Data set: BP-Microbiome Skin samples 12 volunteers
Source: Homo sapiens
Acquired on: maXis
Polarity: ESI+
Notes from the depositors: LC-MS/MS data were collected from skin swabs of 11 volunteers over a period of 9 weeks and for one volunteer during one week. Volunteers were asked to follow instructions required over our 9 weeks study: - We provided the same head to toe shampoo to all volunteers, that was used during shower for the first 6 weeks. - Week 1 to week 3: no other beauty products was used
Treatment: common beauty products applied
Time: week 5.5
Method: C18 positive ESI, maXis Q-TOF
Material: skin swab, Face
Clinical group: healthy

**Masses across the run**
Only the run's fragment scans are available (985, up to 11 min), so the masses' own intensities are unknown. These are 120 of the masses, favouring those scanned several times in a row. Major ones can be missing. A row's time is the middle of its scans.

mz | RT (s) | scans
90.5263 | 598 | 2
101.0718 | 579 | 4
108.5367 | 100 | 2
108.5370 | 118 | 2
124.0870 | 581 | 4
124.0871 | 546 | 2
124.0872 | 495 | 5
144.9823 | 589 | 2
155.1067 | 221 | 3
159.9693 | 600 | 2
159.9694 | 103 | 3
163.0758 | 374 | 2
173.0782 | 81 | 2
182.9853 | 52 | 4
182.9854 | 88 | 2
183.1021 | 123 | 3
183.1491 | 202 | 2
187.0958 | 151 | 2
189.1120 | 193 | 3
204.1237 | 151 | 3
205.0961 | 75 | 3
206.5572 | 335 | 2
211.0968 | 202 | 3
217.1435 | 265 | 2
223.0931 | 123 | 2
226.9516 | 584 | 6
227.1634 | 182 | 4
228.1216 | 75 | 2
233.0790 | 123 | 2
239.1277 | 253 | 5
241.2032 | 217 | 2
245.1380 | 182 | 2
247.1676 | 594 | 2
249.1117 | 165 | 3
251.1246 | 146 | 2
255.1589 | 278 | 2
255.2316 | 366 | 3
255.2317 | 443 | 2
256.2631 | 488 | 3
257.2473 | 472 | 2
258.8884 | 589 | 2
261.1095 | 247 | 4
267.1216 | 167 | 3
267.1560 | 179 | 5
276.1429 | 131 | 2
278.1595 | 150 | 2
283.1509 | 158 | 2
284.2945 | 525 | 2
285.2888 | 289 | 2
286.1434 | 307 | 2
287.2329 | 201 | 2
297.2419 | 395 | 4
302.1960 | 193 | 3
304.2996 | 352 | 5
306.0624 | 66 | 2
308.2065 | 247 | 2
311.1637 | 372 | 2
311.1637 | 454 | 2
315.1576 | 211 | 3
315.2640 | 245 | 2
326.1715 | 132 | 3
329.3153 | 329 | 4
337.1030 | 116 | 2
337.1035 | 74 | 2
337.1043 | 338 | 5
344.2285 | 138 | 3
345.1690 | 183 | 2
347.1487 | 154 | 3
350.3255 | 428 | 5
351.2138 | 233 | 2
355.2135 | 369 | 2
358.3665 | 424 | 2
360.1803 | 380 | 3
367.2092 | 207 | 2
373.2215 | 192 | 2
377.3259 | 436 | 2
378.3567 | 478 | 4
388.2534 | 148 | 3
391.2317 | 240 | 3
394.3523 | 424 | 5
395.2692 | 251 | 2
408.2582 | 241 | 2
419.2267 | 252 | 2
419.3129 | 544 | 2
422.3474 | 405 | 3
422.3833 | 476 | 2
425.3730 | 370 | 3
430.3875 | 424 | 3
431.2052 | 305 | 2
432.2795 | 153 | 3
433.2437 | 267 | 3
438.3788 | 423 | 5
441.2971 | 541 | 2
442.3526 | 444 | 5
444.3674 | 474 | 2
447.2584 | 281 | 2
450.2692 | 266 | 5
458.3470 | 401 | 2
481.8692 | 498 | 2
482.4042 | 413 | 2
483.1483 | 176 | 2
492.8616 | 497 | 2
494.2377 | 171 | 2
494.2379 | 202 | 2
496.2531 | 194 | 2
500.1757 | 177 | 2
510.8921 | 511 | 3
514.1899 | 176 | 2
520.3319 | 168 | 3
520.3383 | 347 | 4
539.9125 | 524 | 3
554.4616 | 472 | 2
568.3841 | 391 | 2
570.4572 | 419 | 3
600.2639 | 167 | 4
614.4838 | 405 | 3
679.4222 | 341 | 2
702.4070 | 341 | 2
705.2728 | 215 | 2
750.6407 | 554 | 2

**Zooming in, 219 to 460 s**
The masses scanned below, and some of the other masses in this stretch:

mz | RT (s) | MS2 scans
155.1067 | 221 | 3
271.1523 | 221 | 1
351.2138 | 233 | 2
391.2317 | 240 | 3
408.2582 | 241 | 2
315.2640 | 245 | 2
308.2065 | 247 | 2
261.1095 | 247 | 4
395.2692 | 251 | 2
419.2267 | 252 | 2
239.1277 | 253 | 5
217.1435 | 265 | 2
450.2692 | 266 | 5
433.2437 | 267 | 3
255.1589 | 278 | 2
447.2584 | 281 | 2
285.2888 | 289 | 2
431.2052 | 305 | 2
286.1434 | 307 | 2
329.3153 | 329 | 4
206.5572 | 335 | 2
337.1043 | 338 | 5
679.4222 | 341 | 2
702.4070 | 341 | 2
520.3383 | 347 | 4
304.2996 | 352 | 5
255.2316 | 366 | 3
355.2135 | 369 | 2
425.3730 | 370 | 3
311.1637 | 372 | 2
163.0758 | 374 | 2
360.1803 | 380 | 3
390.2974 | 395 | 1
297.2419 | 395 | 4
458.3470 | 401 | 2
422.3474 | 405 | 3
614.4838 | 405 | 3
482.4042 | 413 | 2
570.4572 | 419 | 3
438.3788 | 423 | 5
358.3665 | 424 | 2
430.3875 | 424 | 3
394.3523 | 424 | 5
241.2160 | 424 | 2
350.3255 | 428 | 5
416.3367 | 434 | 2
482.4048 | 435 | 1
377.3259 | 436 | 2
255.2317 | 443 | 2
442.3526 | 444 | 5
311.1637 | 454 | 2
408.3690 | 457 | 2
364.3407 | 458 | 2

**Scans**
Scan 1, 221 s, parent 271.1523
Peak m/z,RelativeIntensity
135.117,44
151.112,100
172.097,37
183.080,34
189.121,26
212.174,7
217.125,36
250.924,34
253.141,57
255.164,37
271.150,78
Precursor loses H2O to 253.141. Ranked ion formulas (unconfirmed): C14H23O5+ 0.61. Top candidate: [M+H]+ of C14H22O5. Assuming C14H23O5+: assigned ions: 253.141 C14H21O4+, 183.080 C13H11O+, 151.112 C10H15O+, 135.117 C10H15+.

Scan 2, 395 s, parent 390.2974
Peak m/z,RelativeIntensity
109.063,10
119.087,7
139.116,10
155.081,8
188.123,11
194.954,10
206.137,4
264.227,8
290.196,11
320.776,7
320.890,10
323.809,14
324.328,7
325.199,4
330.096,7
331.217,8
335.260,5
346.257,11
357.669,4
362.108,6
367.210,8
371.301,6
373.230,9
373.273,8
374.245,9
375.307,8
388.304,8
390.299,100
Best ion formula, uncertain: C22H41NNaO3+. This ion alone may not settle the call.

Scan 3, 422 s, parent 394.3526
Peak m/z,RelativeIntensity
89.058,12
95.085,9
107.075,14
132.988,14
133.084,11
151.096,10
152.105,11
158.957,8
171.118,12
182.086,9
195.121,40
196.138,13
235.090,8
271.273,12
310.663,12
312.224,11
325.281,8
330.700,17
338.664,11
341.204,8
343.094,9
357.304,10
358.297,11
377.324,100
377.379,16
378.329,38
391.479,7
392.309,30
Composition C21H48NO5+; not identified further. A better scan would help confirm this. Much of the strong signal is not assigned to this ion.

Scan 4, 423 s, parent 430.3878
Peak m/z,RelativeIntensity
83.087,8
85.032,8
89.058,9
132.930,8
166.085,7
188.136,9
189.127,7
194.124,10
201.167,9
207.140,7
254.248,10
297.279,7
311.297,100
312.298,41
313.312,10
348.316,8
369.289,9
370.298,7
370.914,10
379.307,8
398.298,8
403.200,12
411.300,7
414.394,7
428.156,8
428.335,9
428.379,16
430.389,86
Best ion formula, uncertain: C25H52NO4+. A better scan would help confirm this. Confidence 0.75.
Annotated peaks:
- 430.389: C25H52NO4+ precursor
- 313.312: C20H41O2+
- 311.297: C20H39O2+
- 297.279: C19H37O2+
- 254.248: C16H32NO+
- 189.127: C13H17O+

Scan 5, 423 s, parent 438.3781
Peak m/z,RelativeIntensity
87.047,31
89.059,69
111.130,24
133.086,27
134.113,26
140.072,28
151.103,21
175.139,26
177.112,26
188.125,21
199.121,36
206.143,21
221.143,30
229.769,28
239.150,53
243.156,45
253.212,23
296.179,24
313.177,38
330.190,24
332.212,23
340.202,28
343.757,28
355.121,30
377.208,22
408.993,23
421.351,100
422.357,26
Composition C23H52NO6+; not identified further. A better scan would help confirm this. Much of the strong signal is not assigned to this ion.

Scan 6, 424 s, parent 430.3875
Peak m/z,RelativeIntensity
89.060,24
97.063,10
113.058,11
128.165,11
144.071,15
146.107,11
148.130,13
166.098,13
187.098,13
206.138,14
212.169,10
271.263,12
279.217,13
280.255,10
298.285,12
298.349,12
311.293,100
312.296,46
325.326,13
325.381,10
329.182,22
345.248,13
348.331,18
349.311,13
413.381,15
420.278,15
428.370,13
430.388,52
Best ion formula, uncertain: C25H52NO4+. A better scan would help confirm this.

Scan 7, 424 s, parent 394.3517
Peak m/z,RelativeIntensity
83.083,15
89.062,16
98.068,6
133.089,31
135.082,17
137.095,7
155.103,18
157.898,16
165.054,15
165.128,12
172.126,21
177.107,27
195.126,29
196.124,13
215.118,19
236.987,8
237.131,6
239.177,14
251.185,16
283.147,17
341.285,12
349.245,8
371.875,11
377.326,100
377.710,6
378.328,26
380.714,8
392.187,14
Composition C21H48NO5+; not identified further. A better scan would help confirm this.

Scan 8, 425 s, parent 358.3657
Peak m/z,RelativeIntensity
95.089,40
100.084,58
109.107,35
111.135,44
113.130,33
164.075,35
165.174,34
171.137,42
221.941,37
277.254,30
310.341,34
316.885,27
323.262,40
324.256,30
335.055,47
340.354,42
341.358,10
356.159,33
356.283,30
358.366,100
Best ion formula, uncertain: C22H48NO2+. A better scan would help confirm this. Much of the strong signal is not assigned to this ion.

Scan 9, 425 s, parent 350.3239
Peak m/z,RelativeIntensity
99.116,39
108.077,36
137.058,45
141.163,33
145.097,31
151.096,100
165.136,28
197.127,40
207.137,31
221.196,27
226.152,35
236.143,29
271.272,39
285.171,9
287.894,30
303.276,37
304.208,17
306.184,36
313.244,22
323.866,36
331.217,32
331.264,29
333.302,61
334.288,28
Best ion formula, uncertain: C19H44NO4+. A better scan would help confirm this. Much of the strong signal is not assigned to this ion.

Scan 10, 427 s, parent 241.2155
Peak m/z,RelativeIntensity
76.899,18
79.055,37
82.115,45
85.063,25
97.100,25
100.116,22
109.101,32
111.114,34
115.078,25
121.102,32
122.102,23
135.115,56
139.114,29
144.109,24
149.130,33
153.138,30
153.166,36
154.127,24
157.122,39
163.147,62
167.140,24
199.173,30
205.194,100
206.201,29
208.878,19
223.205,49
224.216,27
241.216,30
Composition C15H29O2+; not identified further. Much of the strong signal is not assigned to this ion.

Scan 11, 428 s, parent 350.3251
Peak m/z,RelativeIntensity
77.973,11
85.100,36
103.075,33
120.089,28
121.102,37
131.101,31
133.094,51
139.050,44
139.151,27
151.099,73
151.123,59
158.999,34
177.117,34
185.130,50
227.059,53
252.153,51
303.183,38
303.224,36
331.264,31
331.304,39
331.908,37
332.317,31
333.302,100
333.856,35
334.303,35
Best ion formula, uncertain: C19H44NO4+. A better scan would help confirm this. Much of the strong signal is not assigned to this ion.

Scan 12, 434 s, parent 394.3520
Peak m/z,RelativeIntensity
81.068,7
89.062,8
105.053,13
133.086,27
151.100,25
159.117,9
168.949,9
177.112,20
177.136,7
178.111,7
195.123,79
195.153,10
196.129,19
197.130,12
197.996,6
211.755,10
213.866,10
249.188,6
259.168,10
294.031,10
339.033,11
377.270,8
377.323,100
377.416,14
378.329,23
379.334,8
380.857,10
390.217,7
Best ion formula, uncertain: C21H48NO5+. Confidence 0.85.
Candidates for C21H44O5 [M+NH4]+, with the chance of each:
- 11% 2-[2-[2-(2-tridecoxyethoxy)ethoxy]ethoxy]ethanol, CCCCCCCCCCCCCOCCOCCOCCOCCO
- 89% none of these
Annotated peaks:
- 377.323: C21H45O5+ loss of NH3
- 195.123: C8H19O5+
- 159.117: C12H15+

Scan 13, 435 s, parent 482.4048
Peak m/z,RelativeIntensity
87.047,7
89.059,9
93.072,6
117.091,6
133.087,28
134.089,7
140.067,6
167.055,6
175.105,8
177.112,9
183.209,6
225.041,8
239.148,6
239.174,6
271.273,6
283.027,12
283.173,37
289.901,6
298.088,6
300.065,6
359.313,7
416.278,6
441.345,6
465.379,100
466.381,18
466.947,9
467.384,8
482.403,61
Likely formula C25H52O7 ([M+NH4]+, ion C25H56NO7+). Confidence 0.84. Likely class: Organooxygen compounds. A better scan would help confirm this.
Candidates for C25H52O7 [M+NH4]+, with the chance of each:
- 27% CCCCCCCCCCCCCOCCOCCOCCOCCOCCOCCO
- 12% CC(C)CCCCCCCCCCOCCOCCOCCOCCOCCOCCO
- 61% none of these
Annotated peaks:
- 482.403: C25H56NO7+ precursor
- 465.379: C25H53O7+ loss of NH3
- 283.173: C12H27O7+
- 239.148: C10H23O6+
- 167.055: C5H11O6+
- 117.091: C6H13O2+

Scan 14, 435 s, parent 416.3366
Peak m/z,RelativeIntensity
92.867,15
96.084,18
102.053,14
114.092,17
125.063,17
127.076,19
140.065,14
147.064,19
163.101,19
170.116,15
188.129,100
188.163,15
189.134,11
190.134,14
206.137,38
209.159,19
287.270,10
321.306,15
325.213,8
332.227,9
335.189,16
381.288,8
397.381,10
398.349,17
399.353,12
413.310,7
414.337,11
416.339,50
Likely formula C23H45NO5 ([M+H]+, ion C23H46NO5+). A better scan would help confirm this. Confidence 0.90.
Candidates for C23H45NO5 [M+H]+, with the chance of each:
- 13% CCCCCCCCCCCCCC(=O)OCCCNC(=O)C(O)C(C)(C)CO (in silico)
- 87% none of these
Annotated peaks:
- 206.137: C9H20NO4+
- 188.163: C10H22NO2+
- 188.129: C9H18NO3+
- 170.116: C9H16NO2+
- 147.064: C6H11O4+
- 127.076: C7H11O2+
- 114.092: C6H12NO+

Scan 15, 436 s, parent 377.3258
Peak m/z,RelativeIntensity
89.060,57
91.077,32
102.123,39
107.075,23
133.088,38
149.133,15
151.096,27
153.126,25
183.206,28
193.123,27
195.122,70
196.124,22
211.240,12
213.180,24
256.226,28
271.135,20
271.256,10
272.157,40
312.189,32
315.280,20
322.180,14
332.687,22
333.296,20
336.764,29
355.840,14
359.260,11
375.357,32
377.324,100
Composition C21H45O5+; not identified further. A better scan would help confirm this.

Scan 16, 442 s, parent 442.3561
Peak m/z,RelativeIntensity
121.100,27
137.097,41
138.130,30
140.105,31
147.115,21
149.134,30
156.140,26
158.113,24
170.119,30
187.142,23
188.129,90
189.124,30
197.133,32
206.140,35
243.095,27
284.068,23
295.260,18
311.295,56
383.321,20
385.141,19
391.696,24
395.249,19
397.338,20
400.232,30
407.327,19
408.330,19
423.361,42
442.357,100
Fragments with one fitting formula: 170.119 C9H16NO2+, 156.140 C9H18NO+, 137.097 C9H13O+.

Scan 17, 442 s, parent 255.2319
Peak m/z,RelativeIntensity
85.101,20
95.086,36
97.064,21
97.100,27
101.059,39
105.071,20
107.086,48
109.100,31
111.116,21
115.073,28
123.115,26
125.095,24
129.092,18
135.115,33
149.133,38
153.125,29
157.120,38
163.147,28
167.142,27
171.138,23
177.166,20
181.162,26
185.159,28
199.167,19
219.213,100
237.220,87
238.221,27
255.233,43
Composition C16H31O2+; not identified further.

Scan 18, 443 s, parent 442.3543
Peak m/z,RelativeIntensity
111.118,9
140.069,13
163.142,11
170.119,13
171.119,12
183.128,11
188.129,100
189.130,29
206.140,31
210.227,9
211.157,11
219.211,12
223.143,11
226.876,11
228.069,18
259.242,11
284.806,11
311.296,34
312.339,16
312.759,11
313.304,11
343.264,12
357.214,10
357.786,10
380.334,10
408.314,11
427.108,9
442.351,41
Best ion formula, uncertain: C25H48NO5+. A better scan would help confirm this. Confidence 0.79.
Annotated peaks:
- 442.351: C25H48NO5+ precursor
- 408.314: C24H42NO4+
- 343.264: C23H35O2+
- 311.296: C20H39O2+
- 219.211: C16H27+
- 206.140: C9H20NO4+
- 188.129: C9H18NO3+
- 170.119: C9H16NO2+
- 140.069: C7H10NO2+
- 111.118: C8H15+

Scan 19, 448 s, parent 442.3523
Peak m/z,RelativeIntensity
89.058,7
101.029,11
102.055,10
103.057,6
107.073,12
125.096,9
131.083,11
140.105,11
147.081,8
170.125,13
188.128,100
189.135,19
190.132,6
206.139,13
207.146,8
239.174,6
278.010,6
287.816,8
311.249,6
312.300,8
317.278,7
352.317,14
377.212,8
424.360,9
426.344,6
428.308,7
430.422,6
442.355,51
Best ion formula, uncertain: C25H48NO5+. A better scan would help confirm this. Confidence 0.79.
Annotated peaks:
- 442.355: C25H48NO5+ precursor
- 206.139: C9H20NO4+
- 188.128: C9H18NO3+
- 147.081: C10H11O+
- 125.096: C8H13O+
- 102.055: C4H8NO2+

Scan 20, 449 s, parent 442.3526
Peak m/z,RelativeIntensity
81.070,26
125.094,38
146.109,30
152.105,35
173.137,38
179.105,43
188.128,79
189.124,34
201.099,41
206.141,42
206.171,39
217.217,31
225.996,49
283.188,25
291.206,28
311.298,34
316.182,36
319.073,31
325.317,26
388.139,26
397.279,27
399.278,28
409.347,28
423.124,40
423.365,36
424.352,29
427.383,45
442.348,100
Composition C25H48NO5+; not identified further. A better scan would help confirm this. Much of the strong signal is not assigned to this ion.

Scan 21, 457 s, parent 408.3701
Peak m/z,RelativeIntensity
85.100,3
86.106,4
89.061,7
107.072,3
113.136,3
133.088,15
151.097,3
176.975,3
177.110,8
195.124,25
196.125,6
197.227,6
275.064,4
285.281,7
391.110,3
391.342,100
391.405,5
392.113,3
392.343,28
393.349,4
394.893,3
Tentatively 2-[2-[2-(2-tetradecoxyethoxy)ethoxy]ethoxy]ethanol, CCCCCCCCCCCCCCOCCOCCOCCOCCO or a related isomer (C22H46O5, [M+NH4]+). Confidence 0.59.
Annotated peaks:
- 391.342: C22H47O5+ loss of NH3
- 197.227: C14H29+
- 195.124: C8H19O5+

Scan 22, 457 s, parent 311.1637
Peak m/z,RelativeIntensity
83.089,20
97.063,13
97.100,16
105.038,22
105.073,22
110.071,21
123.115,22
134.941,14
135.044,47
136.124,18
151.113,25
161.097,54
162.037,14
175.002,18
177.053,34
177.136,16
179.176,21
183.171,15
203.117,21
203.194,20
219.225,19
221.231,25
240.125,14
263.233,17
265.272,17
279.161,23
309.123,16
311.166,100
[M+H]+ of C20H22O3; best candidate, uncertain: Avobenzone, COc1ccc(C(=O)CC(=O)c2ccc(C(C)(C)C)cc2)cc1. Much of the strong signal is not assigned to this ion.

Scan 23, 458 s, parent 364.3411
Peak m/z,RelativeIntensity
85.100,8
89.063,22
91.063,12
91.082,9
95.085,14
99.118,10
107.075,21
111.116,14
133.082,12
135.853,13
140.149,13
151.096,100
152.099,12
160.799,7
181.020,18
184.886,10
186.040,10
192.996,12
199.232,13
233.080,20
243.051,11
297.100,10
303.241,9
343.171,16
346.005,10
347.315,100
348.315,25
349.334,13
Best ion formula, uncertain: C20H46NO4+.

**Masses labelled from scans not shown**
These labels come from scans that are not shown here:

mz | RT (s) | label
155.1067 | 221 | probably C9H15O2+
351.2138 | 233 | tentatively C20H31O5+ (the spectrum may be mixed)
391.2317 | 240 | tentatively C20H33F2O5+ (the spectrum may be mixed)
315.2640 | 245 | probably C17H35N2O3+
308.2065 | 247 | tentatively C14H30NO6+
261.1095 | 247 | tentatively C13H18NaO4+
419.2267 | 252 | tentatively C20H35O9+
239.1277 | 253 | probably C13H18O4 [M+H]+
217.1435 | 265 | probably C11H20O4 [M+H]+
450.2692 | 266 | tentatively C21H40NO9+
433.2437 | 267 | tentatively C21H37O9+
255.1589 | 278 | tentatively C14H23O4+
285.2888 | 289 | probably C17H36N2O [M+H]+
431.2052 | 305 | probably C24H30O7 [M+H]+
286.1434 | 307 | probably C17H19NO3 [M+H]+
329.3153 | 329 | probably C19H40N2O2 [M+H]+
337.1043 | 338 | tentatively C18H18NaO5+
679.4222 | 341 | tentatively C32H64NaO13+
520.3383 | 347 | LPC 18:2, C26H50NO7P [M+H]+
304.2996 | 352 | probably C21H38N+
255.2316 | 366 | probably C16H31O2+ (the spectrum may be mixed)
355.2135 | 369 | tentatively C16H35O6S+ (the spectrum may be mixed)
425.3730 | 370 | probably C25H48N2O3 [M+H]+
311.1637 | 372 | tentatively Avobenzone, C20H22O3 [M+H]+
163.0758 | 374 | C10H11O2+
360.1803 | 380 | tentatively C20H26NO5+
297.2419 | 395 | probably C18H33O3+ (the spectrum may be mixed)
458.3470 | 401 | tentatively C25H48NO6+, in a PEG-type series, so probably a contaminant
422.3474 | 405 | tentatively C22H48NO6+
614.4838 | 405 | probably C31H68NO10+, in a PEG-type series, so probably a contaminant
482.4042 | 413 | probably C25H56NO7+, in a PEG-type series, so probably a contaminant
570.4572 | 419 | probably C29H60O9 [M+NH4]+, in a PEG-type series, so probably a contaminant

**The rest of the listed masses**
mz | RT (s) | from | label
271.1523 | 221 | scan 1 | not assigned
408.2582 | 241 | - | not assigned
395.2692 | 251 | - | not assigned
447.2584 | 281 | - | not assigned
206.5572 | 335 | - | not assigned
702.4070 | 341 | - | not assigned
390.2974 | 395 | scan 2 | tentatively C22H41NNaO3+
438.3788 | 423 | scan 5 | probably C23H52NO6+ (the spectrum may be mixed), in a PEG-type series, so probably a contaminant
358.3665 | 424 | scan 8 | tentatively C22H48NO2+ (the spectrum may be mixed)
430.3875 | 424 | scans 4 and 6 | tentatively C25H52NO4+
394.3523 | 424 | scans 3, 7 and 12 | probably C21H48NO5+ (the spectrum may be mixed), in a PEG-type series, so probably a contaminant
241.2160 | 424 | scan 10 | probably C15H29O2+ (the spectrum may be mixed)
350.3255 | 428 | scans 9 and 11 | tentatively C19H44NO4+ (the spectrum may be mixed), in a PEG-type series, so probably a contaminant
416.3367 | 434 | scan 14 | probably C23H45NO5 [M+H]+
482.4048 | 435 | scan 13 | probably C25H52O7 [M+NH4]+, in a PEG-type series, so probably a contaminant
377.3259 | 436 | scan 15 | probably C21H45O5+
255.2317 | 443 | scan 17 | probably C16H31O2+
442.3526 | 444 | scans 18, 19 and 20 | tentatively C25H48NO5+
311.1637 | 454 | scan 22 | tentatively Avobenzone, C20H22O3 [M+H]+ (the spectrum may be mixed)
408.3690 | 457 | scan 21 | tentatively 2-[2-[2-(2-tetradecoxyethoxy)ethoxy]ethoxy]ethanol or an isomer, C22H46O5 [M+NH4]+, usually a lab contaminant
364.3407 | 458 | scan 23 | tentatively C20H46NO4+